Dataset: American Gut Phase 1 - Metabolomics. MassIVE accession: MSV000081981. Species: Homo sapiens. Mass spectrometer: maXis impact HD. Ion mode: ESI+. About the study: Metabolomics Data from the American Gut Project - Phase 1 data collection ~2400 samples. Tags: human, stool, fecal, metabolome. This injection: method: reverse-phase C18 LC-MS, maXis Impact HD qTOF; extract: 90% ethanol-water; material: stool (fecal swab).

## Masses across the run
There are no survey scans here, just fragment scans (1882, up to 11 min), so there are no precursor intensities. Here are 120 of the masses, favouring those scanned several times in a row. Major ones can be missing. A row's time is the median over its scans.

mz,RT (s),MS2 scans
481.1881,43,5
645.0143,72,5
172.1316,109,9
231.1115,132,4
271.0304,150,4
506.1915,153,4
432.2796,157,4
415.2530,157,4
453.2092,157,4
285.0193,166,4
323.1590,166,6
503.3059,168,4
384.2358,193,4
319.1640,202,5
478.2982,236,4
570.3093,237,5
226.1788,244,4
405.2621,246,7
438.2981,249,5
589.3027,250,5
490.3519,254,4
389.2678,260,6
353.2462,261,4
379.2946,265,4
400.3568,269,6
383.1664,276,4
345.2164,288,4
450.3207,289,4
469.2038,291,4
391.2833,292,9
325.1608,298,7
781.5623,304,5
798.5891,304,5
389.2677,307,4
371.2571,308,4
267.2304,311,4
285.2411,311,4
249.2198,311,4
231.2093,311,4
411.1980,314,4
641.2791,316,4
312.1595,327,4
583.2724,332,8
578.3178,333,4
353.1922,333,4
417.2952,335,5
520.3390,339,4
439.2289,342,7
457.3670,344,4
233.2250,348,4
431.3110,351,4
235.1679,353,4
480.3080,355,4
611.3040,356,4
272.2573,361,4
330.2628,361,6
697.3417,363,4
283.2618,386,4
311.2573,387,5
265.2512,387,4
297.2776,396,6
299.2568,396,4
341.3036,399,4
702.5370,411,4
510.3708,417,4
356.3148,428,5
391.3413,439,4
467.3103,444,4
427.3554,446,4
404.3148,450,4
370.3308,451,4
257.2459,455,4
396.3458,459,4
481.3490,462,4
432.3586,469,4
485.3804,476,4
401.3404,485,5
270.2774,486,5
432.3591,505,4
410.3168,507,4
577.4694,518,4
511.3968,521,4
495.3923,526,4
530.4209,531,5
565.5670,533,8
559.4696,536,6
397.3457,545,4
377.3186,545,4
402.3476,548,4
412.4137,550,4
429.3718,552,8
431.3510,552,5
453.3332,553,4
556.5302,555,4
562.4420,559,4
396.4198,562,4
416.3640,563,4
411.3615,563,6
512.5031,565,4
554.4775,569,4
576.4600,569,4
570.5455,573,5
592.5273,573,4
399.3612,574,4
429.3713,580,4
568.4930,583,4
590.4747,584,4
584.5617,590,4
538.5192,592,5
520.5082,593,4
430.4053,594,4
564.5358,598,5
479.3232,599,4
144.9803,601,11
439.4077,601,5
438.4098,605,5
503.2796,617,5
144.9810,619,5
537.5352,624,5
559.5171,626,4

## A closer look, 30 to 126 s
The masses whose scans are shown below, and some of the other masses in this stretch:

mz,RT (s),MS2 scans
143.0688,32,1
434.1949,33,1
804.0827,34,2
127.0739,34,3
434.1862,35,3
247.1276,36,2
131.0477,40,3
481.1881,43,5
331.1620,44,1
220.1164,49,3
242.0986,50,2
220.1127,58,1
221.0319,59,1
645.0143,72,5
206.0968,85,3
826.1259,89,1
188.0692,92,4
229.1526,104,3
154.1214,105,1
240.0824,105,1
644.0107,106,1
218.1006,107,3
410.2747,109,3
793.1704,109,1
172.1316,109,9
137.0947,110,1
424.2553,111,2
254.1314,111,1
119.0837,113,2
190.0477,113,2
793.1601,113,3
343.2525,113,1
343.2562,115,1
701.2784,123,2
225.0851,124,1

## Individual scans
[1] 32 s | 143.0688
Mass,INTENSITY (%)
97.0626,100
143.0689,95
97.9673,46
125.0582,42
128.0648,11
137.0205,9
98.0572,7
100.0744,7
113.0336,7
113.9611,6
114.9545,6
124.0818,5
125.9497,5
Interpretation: Neutral losses: H2O to 125.0582, CH2O2 to 97.0626. Best ion formula, uncertain: C7H11O3+. This scan alone may not settle the call.

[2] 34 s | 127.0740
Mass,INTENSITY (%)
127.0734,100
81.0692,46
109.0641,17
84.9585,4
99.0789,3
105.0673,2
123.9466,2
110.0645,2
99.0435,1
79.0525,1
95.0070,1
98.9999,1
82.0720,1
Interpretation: C7H11O2+; most likely C7H10O2 as [M+H]+. No structure assigned.
Chance of each structure for C7H10O2 [M+H]+:
CC1CC(C)C(=O)C1=O, p=30%
1-Cyclohexene-1-carboxylic acid, O=C(O)C1=CCCCC1, p=11%
3,4-Dimethyl-1,2-cyclopentanedione, CC1CC(=O)C(=O)C1C, p=5%
3-Methyl-1,2-cyclohexanedione, CC1CCCC(=O)C1=O, p=5%
3,3-dimethylcyclopentane-1,2-dione, CC1(C)CCC(=O)C1=O, p=3%
other, p=46%

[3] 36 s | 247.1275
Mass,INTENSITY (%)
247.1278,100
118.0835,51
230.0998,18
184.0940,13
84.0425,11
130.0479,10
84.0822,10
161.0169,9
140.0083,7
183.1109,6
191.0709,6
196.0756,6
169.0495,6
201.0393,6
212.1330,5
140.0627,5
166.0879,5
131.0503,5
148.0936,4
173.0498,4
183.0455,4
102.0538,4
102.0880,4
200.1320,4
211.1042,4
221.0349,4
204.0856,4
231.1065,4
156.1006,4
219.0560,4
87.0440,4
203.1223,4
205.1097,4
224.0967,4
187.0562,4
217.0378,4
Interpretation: Neutral losses: NH3 to 230.0998, CH2O2 + H2O to 183.1109, C5H7NO3 to 118.0835. Peaks explained: 230.0998 C10H16NO5+, 184.0940 C9H14NO3+, 84.0425 C4H6NO+. C10H19N2O5+; most likely C10H18N2O5 as [M+H]+. No structure assigned.

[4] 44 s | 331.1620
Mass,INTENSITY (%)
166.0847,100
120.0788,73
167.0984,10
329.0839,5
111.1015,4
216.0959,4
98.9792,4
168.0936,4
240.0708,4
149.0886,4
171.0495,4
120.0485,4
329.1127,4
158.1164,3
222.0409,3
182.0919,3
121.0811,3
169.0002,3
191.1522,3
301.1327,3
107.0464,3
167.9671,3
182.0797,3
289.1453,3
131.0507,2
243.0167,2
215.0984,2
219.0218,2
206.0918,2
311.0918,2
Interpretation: [2M+H]+ of C9H11NO2; best candidate, uncertain: Phenylalanine, NC(Cc1ccccc1)C(=O)O. Another ion of the same compound would help confirm this.

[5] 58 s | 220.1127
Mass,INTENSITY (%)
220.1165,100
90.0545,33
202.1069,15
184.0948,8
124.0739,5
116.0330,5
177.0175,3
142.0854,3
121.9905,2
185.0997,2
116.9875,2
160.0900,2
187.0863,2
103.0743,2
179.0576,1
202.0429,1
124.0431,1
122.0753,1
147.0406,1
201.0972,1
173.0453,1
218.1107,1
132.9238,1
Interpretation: Fragments with one fitting formula: 90.0545 C3H8NO2+. Formula: undetermined. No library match.

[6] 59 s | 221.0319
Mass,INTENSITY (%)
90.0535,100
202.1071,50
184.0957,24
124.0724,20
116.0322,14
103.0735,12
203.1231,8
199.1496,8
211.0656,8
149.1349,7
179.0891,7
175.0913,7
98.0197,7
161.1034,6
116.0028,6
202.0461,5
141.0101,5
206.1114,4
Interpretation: Fragments with one fitting formula: 116.0322 C4H6NO3+, 90.0535 C3H8NO2+. Formula: undetermined. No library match.

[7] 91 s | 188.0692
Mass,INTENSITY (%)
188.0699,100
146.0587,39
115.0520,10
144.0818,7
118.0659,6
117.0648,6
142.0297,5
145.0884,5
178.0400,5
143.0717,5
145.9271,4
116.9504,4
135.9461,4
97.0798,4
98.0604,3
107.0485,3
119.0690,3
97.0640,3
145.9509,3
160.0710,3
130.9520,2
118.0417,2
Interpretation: Fragment formulas: 146.0587 C9H8NO+, 115.0520 C9H7+, 107.0485 C7H7O+. The ion is C11H10NO2+.

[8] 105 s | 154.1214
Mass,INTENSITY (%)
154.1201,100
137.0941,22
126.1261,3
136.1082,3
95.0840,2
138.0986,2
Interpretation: Assigned ions: 137.0941 C9H13O+, 126.1261 C8H16N+, 95.0840 C7H11+. The ion is C9H16NO+.

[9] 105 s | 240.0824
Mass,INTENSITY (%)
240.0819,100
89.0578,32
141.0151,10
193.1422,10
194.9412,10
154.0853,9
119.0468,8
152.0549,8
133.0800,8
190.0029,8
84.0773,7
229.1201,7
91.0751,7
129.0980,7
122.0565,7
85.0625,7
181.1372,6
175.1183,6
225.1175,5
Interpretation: Best ion formula, uncertain: C9H15NNaO5+. Another ion of the same compound would help confirm this.

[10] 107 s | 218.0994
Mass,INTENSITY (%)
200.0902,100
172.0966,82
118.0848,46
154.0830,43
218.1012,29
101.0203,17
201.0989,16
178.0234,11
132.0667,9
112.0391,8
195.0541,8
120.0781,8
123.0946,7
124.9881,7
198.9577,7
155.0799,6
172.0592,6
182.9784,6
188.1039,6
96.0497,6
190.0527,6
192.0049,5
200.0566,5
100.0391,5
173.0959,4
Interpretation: Neutral losses: CH2O2 + H2O to 154.0830. Peaks explained: 154.0830 C6H13NNaO2+, 118.0848 C5H12NO2+, 112.0391 C5H6NO2+, 101.0203 C2H6NaO3+, 100.0391 C4H6NO2+. Best ion formula, uncertain: C7H17NNaO5+.

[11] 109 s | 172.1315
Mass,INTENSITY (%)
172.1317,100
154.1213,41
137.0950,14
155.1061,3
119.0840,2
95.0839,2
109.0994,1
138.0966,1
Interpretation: The precursor loses H3N (ammonia) to 155.1061, H2O (water) to 154.1213. Neutral formula C9H17NO2 ([M+H]+); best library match gabapentin, SMILES NCC1(CC(=O)O)CCCCC1.

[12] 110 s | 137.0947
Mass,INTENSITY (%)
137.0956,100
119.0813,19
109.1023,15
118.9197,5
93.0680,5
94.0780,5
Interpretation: Best ion formula, uncertain: C9H13O+. This scan alone may not settle the call.

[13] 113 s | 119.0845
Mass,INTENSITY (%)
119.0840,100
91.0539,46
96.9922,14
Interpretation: The ion is C9H11+.

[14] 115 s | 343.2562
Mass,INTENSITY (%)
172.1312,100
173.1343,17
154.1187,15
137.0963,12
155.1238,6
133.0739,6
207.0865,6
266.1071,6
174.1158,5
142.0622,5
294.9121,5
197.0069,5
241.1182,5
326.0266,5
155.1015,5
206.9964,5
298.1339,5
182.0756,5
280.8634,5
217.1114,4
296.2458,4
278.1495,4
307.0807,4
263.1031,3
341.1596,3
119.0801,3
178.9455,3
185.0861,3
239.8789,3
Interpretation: The ion at 172.1312 would be the monomer if this is a proton-bound dimer. Formula: undetermined. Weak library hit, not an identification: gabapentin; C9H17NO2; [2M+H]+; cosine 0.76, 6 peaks.

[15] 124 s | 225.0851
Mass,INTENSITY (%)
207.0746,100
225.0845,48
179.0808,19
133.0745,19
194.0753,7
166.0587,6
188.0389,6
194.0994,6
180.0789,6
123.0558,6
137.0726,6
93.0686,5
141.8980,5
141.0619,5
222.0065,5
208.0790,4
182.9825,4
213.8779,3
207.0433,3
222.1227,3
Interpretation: Best ion formula, uncertain: C10H13N2O4+. Another ion of the same compound would help confirm this.

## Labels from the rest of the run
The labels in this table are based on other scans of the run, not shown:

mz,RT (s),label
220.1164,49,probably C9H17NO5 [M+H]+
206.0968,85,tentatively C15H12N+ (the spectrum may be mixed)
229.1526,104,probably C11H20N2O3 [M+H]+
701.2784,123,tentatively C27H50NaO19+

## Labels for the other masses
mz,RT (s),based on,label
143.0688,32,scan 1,tentatively C7H11O3+
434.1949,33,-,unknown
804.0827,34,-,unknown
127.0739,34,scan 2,probably C7H10O2 [M+H]+
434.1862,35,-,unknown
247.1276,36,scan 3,probably C10H18N2O5 [M+H]+
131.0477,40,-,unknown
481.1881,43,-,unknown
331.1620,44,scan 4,"tentatively Phenylalanine, C9H11NO2 [2M+H]+"
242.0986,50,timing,probably [M+Na]+ of the molecule that gives 220.1164 (C9H17NO5)
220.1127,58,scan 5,unknown
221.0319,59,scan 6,unknown
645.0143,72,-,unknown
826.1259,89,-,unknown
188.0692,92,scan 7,C11H10NO2+
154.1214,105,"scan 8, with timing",probably [M+H-H2O]+ of the molecule that gives 172.1316 (putatively gabapentin)
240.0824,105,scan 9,tentatively C9H15NNaO5+
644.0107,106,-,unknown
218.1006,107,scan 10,tentatively C7H17NNaO5+
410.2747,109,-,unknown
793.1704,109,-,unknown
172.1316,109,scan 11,"putatively gabapentin, C9H17NO2 [M+H]+"
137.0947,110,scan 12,tentatively C9H13O+
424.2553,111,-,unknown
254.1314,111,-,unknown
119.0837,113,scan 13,C9H11+
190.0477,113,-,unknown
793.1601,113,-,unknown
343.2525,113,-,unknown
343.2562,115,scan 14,unknown
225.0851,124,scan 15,tentatively C10H13N2O4+

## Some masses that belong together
- At 49 s, 2 masses probably come from one molecule, C9H17NO5: 220.1164 [M+H]+ and 242.0986 [M+Na]+.
- At 109 s, 2 masses probably come from one molecule, putatively gabapentin (C9H17NO2): 172.1316 [M+H]+ and 154.1214 [M+H-H2O]+.